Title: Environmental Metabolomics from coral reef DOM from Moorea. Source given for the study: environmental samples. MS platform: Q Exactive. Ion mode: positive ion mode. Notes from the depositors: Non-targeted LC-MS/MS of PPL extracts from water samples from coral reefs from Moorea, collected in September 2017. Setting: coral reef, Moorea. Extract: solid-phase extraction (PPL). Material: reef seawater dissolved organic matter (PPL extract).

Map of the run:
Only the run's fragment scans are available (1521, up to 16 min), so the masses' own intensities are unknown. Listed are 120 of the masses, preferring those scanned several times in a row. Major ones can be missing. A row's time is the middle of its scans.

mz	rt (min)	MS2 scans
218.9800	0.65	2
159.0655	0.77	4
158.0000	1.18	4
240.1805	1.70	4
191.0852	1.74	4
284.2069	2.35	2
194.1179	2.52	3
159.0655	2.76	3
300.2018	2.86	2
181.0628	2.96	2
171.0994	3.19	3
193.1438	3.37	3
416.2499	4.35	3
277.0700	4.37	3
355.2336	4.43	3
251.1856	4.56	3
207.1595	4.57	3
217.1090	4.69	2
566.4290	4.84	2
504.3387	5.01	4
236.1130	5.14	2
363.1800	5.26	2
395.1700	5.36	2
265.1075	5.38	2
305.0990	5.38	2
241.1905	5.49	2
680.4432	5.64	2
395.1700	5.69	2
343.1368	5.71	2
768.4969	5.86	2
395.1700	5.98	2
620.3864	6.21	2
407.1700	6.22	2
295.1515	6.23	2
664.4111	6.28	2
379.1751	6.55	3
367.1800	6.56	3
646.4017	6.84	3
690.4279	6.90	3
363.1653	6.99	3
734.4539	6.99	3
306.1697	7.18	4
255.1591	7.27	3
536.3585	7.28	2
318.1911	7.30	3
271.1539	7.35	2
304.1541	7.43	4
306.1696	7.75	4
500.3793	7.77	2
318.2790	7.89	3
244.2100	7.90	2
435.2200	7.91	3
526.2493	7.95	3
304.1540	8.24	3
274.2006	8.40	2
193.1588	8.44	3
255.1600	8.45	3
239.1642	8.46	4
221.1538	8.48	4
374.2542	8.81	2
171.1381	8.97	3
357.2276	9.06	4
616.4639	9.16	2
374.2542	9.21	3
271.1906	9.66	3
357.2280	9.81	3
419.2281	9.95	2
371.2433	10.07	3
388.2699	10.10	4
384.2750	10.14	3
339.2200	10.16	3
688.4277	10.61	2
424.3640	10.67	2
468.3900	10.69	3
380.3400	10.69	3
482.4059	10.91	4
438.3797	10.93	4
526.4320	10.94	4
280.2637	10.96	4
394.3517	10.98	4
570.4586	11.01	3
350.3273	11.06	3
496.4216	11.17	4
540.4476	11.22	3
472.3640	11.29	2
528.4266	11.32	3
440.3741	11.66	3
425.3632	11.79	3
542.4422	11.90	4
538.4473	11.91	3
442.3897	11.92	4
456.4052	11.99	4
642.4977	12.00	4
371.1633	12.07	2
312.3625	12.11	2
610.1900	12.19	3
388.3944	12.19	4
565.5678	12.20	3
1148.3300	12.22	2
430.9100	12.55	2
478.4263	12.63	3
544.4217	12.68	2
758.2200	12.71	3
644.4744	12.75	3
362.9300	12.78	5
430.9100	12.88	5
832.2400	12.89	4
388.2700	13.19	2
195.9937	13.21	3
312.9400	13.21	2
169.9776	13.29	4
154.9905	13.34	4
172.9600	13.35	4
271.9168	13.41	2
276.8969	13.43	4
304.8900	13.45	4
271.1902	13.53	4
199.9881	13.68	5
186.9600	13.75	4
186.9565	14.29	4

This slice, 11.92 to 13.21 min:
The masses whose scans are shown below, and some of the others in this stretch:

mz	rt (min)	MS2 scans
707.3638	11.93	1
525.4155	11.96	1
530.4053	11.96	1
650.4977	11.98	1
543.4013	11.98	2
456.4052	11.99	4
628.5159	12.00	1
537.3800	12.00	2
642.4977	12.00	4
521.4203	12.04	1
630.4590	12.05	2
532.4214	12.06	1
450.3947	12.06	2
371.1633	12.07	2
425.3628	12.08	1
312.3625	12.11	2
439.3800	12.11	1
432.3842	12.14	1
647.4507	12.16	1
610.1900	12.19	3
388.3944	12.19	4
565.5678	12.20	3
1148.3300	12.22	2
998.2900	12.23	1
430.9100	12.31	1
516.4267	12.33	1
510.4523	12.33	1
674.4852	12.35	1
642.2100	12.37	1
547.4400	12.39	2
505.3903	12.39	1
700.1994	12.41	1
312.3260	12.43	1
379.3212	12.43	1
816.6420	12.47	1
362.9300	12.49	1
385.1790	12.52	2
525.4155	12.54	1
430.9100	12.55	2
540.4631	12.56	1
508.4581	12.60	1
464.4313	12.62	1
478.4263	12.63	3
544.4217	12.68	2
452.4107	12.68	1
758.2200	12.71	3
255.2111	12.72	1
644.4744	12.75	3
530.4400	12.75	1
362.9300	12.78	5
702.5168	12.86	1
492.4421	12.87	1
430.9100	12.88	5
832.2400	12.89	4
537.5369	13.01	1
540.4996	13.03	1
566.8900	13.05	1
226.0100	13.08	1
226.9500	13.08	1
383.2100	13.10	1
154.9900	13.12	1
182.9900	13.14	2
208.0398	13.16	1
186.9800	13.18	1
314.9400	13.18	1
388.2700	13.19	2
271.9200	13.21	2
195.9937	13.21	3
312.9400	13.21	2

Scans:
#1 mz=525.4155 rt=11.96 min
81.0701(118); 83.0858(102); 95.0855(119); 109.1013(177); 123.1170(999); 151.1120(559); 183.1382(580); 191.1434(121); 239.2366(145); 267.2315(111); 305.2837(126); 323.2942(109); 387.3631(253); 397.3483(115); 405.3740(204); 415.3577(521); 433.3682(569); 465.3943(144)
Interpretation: Ion C31H57O6+, likely [M+H]+ of C31H56O6; structure open.
Peak formulas, by exact mass: m/z 81.0701 C6H9+; m/z 83.0858 C6H11+; m/z 95.0855 C7H11+; m/z 109.1013 C8H13+; m/z 123.1170 C9H15+; m/z 151.1120 C10H15O+; m/z 183.1382 C11H19O2+; m/z 191.1434 C13H19O+; m/z 239.2366 C16H31O+; m/z 267.2315 C17H31O2+; m/z 305.2837 C21H37O+; m/z 323.2942 C21H39O2+; m/z 387.3631 C27H47O+; m/z 397.3483 C28H45O+; m/z 405.3740 C27H49O2+; m/z 415.3577 C28H47O2+; m/z 433.3682 C28H49O3+ loss of C3H8O3; m/z 465.3943 C29H53O4+ loss of C2H4O2

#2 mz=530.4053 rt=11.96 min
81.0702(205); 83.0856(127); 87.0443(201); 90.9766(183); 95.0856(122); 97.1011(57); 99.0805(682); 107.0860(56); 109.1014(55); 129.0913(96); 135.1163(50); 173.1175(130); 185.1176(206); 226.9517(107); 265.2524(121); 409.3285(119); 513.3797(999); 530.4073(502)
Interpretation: Ion C29H56NO7+, likely [M+NH4]+ of C29H52O7; structure open.
Peak formulas, by exact mass: m/z 81.0702 C6H9+; m/z 83.0856 C6H11+; m/z 87.0443 C4H7O2+; m/z 95.0856 C7H11+; m/z 97.1011 C7H13+; m/z 99.0805 C6H11O+; m/z 107.0860 C8H11+; m/z 109.1014 C8H13+; m/z 129.0913 C7H13O2+; m/z 135.1163 C10H15+; m/z 173.1175 C9H17O3+; m/z 185.1176 C10H17O3+; m/z 265.2524 C18H33O+; m/z 513.3797 C29H53O7+ loss of NH3; m/z 530.4073 C29H56NO7+ (precursor)

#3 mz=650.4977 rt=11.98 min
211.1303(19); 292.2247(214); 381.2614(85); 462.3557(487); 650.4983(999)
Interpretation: Ion C36H69NNaO7+, likely [M+Na]+ of C36H69NO7; structure open.
Peak formulas, by exact mass: m/z 292.2247 C16H31NNaO2+; m/z 381.2614 C20H38NaO5+; m/z 462.3557 C26H49NNaO4+; m/z 650.4983 C36H69NNaO7+ (precursor)

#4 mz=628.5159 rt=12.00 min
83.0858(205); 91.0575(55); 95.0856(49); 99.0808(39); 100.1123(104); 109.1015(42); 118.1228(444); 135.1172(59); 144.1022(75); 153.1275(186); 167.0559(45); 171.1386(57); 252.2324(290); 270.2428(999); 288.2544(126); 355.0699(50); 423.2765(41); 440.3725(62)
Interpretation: Appears at about the same time as scan 3, and together they fit one molecule, C36H69NO7, as [M+Na]+ there and [M+H]+ here. That would make the ion C36H70NO7+.
Possible structures for C36H69NO7 [M+H]+ (probability): CCCCCCCC(O)CC(=O)OC(CCCCCCC)CC(=O)OC(CCCCCCC)CC(=O)NC(CO)CC(C)C (in silico): 16%; not listed: 84%
Peak formulas, by exact mass: m/z 83.0858 C6H11+; m/z 95.0856 C7H11+; m/z 100.1123 C6H14N+; m/z 109.1015 C8H13+; m/z 118.1228 C6H16NO+; m/z 135.1172 C10H15+; m/z 144.1022 C7H14NO2+; m/z 153.1275 C10H17O+; m/z 167.0559 C5H11O6+; m/z 171.1386 C10H19O2+; m/z 252.2324 C16H30NO+; m/z 270.2428 C16H32NO2+; m/z 288.2544 C16H34NO3+; m/z 440.3725 C26H50NO4+

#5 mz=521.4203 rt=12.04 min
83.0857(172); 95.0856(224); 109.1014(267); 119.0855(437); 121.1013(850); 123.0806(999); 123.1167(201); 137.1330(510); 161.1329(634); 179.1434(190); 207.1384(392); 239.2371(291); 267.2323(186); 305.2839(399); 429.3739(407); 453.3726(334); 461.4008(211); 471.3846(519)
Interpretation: Ion C32H57O5+, likely [M+H]+ of C32H56O5; structure open.
Peak formulas, by exact mass: m/z 83.0857 C6H11+; m/z 95.0856 C7H11+; m/z 109.1014 C8H13+; m/z 119.0855 C9H11+; m/z 121.1013 C9H13+; m/z 123.0806 C8H11O+; m/z 123.1167 C9H15+; m/z 137.1330 C10H17+; m/z 161.1329 C12H17+; m/z 179.1434 C12H19O+; m/z 207.1384 C13H19O2+; m/z 239.2371 C16H31O+; m/z 267.2323 C17H31O2+; m/z 305.2839 C21H37O+; m/z 429.3739 C29H49O2+ loss of C3H8O3; m/z 453.3726 C31H49O2+; m/z 461.4008 C30H53O3+ loss of C2H4O2; m/z 471.3846 C31H51O3+

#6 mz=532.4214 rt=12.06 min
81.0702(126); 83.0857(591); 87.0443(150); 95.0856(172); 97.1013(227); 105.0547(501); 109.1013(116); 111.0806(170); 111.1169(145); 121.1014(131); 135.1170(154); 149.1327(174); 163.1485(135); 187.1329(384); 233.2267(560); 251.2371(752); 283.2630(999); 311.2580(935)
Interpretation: Ion C29H58NO7+, likely [M+NH4]+ of C29H54O7; structure open.
Peak formulas, by exact mass: m/z 81.0702 C6H9+; m/z 83.0857 C6H11+; m/z 87.0443 C4H7O2+; m/z 95.0856 C7H11+; m/z 97.1013 C7H13+; m/z 105.0547 C4H9O3+; m/z 109.1013 C8H13+; m/z 111.0806 C7H11O+; m/z 111.1169 C8H15+; m/z 121.1014 C9H13+; m/z 135.1170 C10H15+; m/z 149.1327 C11H17+; m/z 163.1485 C12H19+; m/z 187.1329 C10H19O3+; m/z 233.2267 C17H29+; m/z 251.2371 C17H31O+; m/z 283.2630 C18H35O2+; m/z 311.2580 C19H35O3+

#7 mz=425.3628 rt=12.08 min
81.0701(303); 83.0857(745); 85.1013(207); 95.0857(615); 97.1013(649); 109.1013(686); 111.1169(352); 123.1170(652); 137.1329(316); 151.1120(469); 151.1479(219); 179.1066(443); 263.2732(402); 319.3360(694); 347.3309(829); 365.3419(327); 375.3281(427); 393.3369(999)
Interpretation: Composition C26H49O4+; not identified further.
Peak formulas, by exact mass: m/z 81.0701 C6H9+; m/z 83.0857 C6H11+; m/z 85.1013 C6H13+; m/z 95.0857 C7H11+; m/z 97.1013 C7H13+; m/z 109.1013 C8H13+; m/z 111.1169 C8H15+; m/z 123.1170 C9H15+; m/z 137.1329 C10H17+; m/z 151.1120 C10H15O+; m/z 151.1479 C11H19+; m/z 179.1066 C11H15O2+; m/z 263.2732 C19H35+; m/z 319.3360 C23H43+; m/z 347.3309 C24H43O+ loss of C2H6O3; m/z 365.3419 C24H45O2+ loss of C2H4O2; m/z 375.3281 C25H43O2+; m/z 393.3369 C25H45O3+ loss of CH4O

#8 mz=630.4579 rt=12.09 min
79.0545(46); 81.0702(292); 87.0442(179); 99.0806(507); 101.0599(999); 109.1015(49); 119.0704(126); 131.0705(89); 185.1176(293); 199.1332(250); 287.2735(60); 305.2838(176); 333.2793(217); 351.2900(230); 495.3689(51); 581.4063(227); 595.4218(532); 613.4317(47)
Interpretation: Ion C34H64NO9+, likely [M+NH4]+ of C34H60O9; structure open.
Peak formulas, by exact mass: m/z 79.0545 C6H7+; m/z 81.0702 C6H9+; m/z 87.0442 C4H7O2+; m/z 99.0806 C6H11O+; m/z 101.0599 C5H9O2+; m/z 109.1015 C8H13+; m/z 119.0704 C5H11O3+; m/z 131.0705 C6H11O3+; m/z 185.1176 C10H17O3+; m/z 199.1332 C11H19O3+; m/z 287.2735 C21H35+; m/z 305.2838 C21H37O+; m/z 333.2793 C22H37O2+; m/z 351.2900 C22H39O3+; m/z 495.3689 C29H51O6+; m/z 581.4063 C33H57O8+; m/z 595.4218 C34H59O8+ loss of H2O + NH3; m/z 613.4317 C34H61O9+ loss of NH3

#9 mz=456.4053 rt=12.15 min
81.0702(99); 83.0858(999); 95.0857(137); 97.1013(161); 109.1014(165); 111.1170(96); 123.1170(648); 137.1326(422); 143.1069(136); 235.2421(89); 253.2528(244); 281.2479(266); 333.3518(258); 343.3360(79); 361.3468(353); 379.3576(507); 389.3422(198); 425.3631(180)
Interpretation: Composition C27H54NO4+; not identified further.
Peak formulas, by exact mass: m/z 81.0702 C6H9+; m/z 83.0858 C6H11+; m/z 95.0857 C7H11+; m/z 97.1013 C7H13+; m/z 109.1014 C8H13+; m/z 111.1170 C8H15+; m/z 123.1170 C9H15+; m/z 137.1326 C10H17+; m/z 143.1069 C8H15O2+; m/z 235.2421 C17H31+; m/z 253.2528 C17H33O+; m/z 281.2479 C18H33O2+; m/z 333.3518 C24H45+; m/z 343.3360 C25H43+; m/z 361.3468 C25H45O+; m/z 379.3576 C25H47O2+ loss of C2H7NO2; m/z 389.3422 C26H45O2+; m/z 425.3631 C26H49O4+ loss of CH5N

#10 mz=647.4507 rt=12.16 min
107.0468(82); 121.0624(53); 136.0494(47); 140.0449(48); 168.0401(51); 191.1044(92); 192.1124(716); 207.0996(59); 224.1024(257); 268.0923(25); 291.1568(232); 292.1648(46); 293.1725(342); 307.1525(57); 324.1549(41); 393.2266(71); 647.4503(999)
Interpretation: Ion C36H64NaO8+, likely [M+Na]+ of C36H64O8; structure open. This ion alone may not settle the call.
Peak formulas, by exact mass: m/z 107.0468 C5H8NaO+; m/z 121.0624 C6H10NaO+; m/z 191.1044 C10H16NaO2+; m/z 207.0996 C10H16NaO3+; m/z 291.1568 C15H24NaO4+; m/z 293.1725 C15H26NaO4+; m/z 307.1525 C15H24NaO5+; m/z 647.4503 C36H64NaO8+ (precursor)

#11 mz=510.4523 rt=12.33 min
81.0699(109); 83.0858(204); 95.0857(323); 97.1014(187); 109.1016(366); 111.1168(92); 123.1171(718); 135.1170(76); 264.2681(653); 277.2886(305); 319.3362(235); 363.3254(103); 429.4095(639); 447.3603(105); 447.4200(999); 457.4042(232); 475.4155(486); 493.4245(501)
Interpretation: Composition C31H60NO4+; not identified further.
Peak formulas, by exact mass: m/z 81.0699 C6H9+; m/z 83.0858 C6H11+; m/z 95.0857 C7H11+; m/z 97.1014 C7H13+; m/z 109.1016 C8H13+; m/z 111.1168 C8H15+; m/z 123.1171 C9H15+; m/z 135.1170 C10H15+; m/z 264.2681 C18H34N+; m/z 277.2886 C20H37+; m/z 319.3362 C23H43+; m/z 363.3254 C24H43O2+; m/z 429.4095 C30H53O+; m/z 447.4200 C30H55O2+ loss of CH5NO2; m/z 457.4042 C31H53O2+ loss of 2 H2O + NH3; m/z 475.4155 C31H55O3+ loss of H2O + NH3; m/z 493.4245 C31H57O4+ loss of NH3

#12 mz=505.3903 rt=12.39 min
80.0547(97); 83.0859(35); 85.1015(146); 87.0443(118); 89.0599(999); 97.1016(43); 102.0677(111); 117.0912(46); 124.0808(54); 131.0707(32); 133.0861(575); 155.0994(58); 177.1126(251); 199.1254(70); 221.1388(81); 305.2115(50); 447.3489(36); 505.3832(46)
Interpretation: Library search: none. No formula scored well. By mass alone: 133.0861 C6H13O3+, 89.0599 C4H9O2+, 87.0443 C4H7O2+, 85.1015 C6H13+. Possible markers: 133.0861 (polyethylene glycol unit), 89.0599 (polyethylene glycol unit).

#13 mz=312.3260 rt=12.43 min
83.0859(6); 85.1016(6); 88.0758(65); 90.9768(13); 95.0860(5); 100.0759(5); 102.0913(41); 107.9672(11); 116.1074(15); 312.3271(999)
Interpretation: Ion C20H42NO+, likely [M+H]+ of C20H41NO; structure open.
Possible structures for C20H41NO [M+H]+ (probability): Icosanamide, CCCCCCCCCCCCCCCCCCCC(N)=O: 22%; N-octadecylacetamide, CCCCCCCCCCCCCCCCCCNC(C)=O: 4%; not listed: 74%
Peak formulas, by exact mass: m/z 83.0859 C6H11+; m/z 85.1016 C6H13+; m/z 88.0758 C4H10NO+; m/z 95.0860 C7H11+; m/z 100.0759 C5H10NO+; m/z 102.0913 C5H12NO+; m/z 116.1074 C6H14NO+; m/z 312.3271 C20H42NO+ (precursor)

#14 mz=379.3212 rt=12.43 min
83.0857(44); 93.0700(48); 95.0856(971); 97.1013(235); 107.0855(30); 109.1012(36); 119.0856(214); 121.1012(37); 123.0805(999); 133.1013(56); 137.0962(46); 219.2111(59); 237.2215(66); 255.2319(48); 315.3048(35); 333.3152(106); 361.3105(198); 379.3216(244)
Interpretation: Composition C24H43O3+; not identified further.
Peak formulas, by exact mass: m/z 83.0857 C6H11+; m/z 93.0700 C7H9+; m/z 95.0856 C7H11+; m/z 97.1013 C7H13+; m/z 119.0856 C9H11+; m/z 123.0805 C8H11O+; m/z 133.1013 C10H13+; m/z 137.0962 C9H13O+; m/z 219.2111 C16H27+; m/z 237.2215 C16H29O+; m/z 255.2319 C16H31O2+; m/z 333.3152 C23H41O+ loss of CH2O2; m/z 361.3105 C24H41O2+ loss of H2O; m/z 379.3216 C24H43O3+ (precursor)

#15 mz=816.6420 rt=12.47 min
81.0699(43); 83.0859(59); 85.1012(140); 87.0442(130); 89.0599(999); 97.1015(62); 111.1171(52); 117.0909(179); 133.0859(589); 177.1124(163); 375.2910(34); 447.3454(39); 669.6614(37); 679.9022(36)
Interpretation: Ion C42H90NO13+, likely [M+NH4]+ of C42H86O13; structure open.
Peak formulas, by exact mass: m/z 81.0699 C6H9+; m/z 83.0859 C6H11+; m/z 85.1012 C6H13+; m/z 87.0442 C4H7O2+; m/z 89.0599 C4H9O2+; m/z 97.1015 C7H13+; m/z 111.1171 C8H15+; m/z 117.0909 C6H13O2+; m/z 133.0859 C6H13O3+; m/z 177.1124 C8H17O4+

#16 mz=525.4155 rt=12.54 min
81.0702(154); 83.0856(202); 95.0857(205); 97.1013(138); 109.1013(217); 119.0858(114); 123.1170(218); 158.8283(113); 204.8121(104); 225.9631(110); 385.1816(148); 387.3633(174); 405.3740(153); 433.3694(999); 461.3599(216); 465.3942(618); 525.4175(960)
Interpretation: Ion C31H57O6+, likely [M+H]+ of C31H56O6; structure open.
Peak formulas, by exact mass: m/z 81.0702 C6H9+; m/z 83.0856 C6H11+; m/z 95.0857 C7H11+; m/z 97.1013 C7H13+; m/z 109.1013 C8H13+; m/z 119.0858 C9H11+; m/z 123.1170 C9H15+; m/z 387.3633 C27H47O+; m/z 405.3740 C27H49O2+; m/z 433.3694 C28H49O3+ loss of C3H8O3; m/z 465.3942 C29H53O4+ loss of C2H4O2; m/z 525.4175 C31H57O6+ (precursor)

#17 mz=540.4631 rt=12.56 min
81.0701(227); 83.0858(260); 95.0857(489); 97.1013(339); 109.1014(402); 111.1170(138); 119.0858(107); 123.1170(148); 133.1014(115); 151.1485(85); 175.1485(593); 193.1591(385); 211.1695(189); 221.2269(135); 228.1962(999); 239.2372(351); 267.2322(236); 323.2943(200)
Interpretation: Best ion formula, uncertain: C32H62NO5+.
Peak formulas, by exact mass: m/z 81.0701 C6H9+; m/z 83.0858 C6H11+; m/z 95.0857 C7H11+; m/z 97.1013 C7H13+; m/z 109.1014 C8H13+; m/z 111.1170 C8H15+; m/z 119.0858 C9H11+; m/z 123.1170 C9H15+; m/z 133.1014 C10H13+; m/z 151.1485 C11H19+; m/z 175.1485 C13H19+; m/z 193.1591 C13H21O+; m/z 211.1695 C13H23O2+; m/z 221.2269 C16H29+; m/z 228.1962 C13H26NO2+; m/z 239.2372 C16H31O+; m/z 267.2322 C17H31O2+; m/z 323.2943 C21H39O2+

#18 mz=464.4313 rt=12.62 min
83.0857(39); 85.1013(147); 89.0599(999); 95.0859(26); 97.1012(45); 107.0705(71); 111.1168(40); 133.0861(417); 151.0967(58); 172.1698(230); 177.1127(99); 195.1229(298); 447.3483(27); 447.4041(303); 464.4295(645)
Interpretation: Composition C26H58NO5+; not identified further. Class: Organooxygen compounds.
Peak formulas, by exact mass: m/z 85.1013 C6H13+; m/z 97.1012 C7H13+; m/z 107.0705 C4H11O3+; m/z 111.1168 C8H15+; m/z 151.0967 C6H15O4+; m/z 172.1698 C10H22NO+; m/z 195.1229 C8H19O5+; m/z 447.4041 C26H55O5+ loss of NH3; m/z 464.4295 C26H58NO5+ (precursor)

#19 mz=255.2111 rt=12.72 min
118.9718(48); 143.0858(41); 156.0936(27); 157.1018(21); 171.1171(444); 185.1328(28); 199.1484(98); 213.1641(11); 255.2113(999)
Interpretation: Composition C19H27+; not identified further.
Peak formulas, by exact mass: m/z 143.0858 C11H11+; m/z 157.1018 C12H13+ loss of C7H14; m/z 171.1171 C13H15+ loss of C6H12; m/z 185.1328 C14H17+ loss of C5H10; m/z 199.1484 C15H19+ loss of C4H8; m/z 255.2113 C19H27+ (precursor)

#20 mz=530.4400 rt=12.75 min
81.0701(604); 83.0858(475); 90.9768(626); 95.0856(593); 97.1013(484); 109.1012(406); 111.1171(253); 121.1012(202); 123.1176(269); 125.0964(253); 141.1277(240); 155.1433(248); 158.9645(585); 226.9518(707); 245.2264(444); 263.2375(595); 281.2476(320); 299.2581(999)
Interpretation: Ion C30H60NO6+, likely [M+NH4]+ of C30H56O6; structure open.
Peak formulas, by exact mass: m/z 81.0701 C6H9+; m/z 83.0858 C6H11+; m/z 95.0856 C7H11+; m/z 97.1013 C7H13+; m/z 109.1012 C8H13+; m/z 111.1171 C8H15+; m/z 121.1012 C9H13+; m/z 123.1176 C9H15+; m/z 125.0964 C8H13O+; m/z 141.1277 C9H17O+; m/z 155.1433 C10H19O+; m/z 245.2264 C18H29+; m/z 263.2375 C18H31O+; m/z 281.2476 C18H33O2+; m/z 299.2581 C18H35O3+

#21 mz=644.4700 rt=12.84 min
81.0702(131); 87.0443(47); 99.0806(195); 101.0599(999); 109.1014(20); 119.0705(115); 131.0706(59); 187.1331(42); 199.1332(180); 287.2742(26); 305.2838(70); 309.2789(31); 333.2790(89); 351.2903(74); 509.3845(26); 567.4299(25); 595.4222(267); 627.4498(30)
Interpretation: Ion C35H66NO9+, likely [M+NH4]+ of C35H62O9; structure open.
Peak formulas, by exact mass: m/z 81.0702 C6H9+; m/z 87.0443 C4H7O2+; m/z 99.0806 C6H11O+; m/z 101.0599 C5H9O2+; m/z 119.0705 C5H11O3+; m/z 131.0706 C6H11O3+; m/z 187.1331 C10H19O3+; m/z 199.1332 C11H19O3+; m/z 305.2838 C21H37O+; m/z 333.2790 C22H37O2+; m/z 351.2903 C22H39O3+; m/z 595.4222 C34H59O8+

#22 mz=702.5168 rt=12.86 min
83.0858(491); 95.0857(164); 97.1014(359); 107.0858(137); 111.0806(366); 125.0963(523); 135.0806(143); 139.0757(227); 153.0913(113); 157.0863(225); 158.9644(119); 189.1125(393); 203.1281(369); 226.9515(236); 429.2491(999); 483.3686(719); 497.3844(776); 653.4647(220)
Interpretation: Best ion formula, uncertain: C38H72NO10+.
Peak formulas, by exact mass: m/z 83.0858 C6H11+; m/z 95.0857 C7H11+; m/z 97.1014 C7H13+; m/z 107.0858 C8H11+; m/z 111.0806 C7H11O+; m/z 125.0963 C8H13O+; m/z 135.0806 C9H11O+; m/z 139.0757 C8H11O2+; m/z 153.0913 C9H13O2+; m/z 157.0863 C8H13O3+; m/z 189.1125 C9H17O4+; m/z 203.1281 C10H19O4+; m/z 429.2491 C22H37O8+; m/z 483.3686 C28H51O6+; m/z 497.3844 C29H53O6+; m/z 653.4647 C37H65O9+

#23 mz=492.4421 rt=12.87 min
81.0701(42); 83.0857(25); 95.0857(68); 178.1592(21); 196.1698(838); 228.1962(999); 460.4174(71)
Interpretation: Composition C31H58NO3+; not identified further.
Peak formulas, by exact mass: m/z 81.0701 C6H9+; m/z 95.0857 C7H11+; m/z 196.1698 C12H22NO+; m/z 228.1962 C13H26NO2+; m/z 460.4174 C30H54NO2+ loss of CH4O

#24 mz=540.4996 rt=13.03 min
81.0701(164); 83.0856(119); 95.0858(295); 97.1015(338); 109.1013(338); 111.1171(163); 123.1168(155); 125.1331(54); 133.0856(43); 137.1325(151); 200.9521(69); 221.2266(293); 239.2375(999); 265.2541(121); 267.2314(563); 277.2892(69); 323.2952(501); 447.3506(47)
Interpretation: Composition C33H66NO4+; not identified further.
Peak formulas, by exact mass: m/z 81.0701 C6H9+; m/z 83.0856 C6H11+; m/z 95.0858 C7H11+; m/z 97.1015 C7H13+; m/z 109.1013 C8H13+; m/z 111.1171 C8H15+; m/z 123.1168 C9H15+; m/z 125.1331 C9H17+; m/z 137.1325 C10H17+; m/z 221.2266 C16H29+; m/z 239.2375 C16H31O+; m/z 265.2541 C18H33O+; m/z 267.2314 C17H31O2+; m/z 277.2892 C20H37+; m/z 323.2952 C21H39O2+

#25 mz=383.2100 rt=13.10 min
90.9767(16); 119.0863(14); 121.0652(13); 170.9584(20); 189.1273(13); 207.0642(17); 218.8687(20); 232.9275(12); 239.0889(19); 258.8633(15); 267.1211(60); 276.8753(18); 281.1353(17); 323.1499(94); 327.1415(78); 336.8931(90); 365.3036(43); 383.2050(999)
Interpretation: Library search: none. No formula scored well. By mass alone: 121.0652 C8H9O+, 119.0863 C9H11+.

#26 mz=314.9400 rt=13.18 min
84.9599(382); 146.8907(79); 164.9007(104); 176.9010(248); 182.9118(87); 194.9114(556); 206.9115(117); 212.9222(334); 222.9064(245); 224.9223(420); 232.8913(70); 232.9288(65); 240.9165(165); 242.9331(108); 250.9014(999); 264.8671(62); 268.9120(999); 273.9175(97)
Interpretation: Likely inorganic or metal-containing ion.

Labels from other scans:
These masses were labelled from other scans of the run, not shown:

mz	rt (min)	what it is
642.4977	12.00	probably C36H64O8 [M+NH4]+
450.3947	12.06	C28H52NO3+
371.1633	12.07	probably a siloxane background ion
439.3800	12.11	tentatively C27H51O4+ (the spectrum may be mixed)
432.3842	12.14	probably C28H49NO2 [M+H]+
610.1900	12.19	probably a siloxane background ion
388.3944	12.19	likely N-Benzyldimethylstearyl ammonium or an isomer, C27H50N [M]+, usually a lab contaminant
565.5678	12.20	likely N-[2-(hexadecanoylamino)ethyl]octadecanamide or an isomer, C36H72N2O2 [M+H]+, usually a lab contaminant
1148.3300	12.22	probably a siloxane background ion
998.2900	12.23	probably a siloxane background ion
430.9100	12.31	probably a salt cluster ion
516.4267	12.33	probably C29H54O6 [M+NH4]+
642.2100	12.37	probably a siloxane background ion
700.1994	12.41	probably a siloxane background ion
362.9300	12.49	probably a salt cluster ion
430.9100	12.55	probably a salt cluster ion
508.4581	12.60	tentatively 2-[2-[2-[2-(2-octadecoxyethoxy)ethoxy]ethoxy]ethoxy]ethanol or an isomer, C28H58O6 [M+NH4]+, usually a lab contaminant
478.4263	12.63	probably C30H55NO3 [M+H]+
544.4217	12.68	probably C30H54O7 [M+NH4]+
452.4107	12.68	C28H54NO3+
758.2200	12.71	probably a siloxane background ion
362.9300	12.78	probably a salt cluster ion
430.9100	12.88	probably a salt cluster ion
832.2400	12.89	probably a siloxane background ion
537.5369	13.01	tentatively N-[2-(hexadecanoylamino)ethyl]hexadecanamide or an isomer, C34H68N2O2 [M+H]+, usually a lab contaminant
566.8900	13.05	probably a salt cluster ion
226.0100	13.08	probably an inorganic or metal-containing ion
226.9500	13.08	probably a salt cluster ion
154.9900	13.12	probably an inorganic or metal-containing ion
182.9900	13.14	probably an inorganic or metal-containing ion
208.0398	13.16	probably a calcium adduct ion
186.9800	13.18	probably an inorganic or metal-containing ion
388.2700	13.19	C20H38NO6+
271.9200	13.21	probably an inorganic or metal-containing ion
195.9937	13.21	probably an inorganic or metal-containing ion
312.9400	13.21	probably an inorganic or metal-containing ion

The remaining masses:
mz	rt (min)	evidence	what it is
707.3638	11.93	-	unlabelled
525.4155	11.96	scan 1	probably C31H56O6 [M+H]+
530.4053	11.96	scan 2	probably C29H52O7 [M+NH4]+
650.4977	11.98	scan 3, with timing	probably [M+Na]+ of the molecule that gives 628.5159 (C36H69NO7)
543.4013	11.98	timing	probably [M+Na]+ of the molecule that gives 521.4203 (C32H56O5)
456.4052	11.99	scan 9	C27H54NO4+
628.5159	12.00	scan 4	probably C36H69NO7 [M+H]+
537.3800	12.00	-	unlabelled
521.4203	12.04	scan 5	probably C32H56O5 [M+H]+
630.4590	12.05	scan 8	probably C34H60O9 [M+NH4]+
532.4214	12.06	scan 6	probably C29H54O7 [M+NH4]+
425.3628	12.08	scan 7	C26H49O4+
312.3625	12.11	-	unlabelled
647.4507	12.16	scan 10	probably C36H64O8 [M+Na]+
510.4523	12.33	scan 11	C31H60NO4+
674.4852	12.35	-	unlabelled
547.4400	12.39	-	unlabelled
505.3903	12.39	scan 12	unlabelled
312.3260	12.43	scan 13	probably C20H41NO [M+H]+
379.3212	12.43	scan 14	C24H43O3+
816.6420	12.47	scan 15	probably C42H86O13 [M+NH4]+
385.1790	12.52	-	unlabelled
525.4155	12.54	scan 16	probably C31H56O6 [M+H]+
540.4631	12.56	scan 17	tentatively C32H62NO5+
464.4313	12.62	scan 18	C26H58NO5+
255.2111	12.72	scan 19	C19H27+
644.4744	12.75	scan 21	probably C35H62O9 [M+NH4]+
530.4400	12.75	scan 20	probably C30H56O6 [M+NH4]+
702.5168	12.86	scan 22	tentatively C38H72NO10+
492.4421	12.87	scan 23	C31H58NO3+
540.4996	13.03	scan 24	C33H66NO4+
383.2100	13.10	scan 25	unlabelled
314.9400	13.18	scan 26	probably an inorganic or metal-containing ion

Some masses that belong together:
- At 12.00 min, 2 masses probably come from one molecule, C36H69NO7: 628.5159 [M+H]+ and 650.4977 [M+Na]+.
- At 12.04 min, 2 masses probably come from one molecule, C32H56O5: 521.4203 [M+H]+ and 543.4013 [M+Na]+.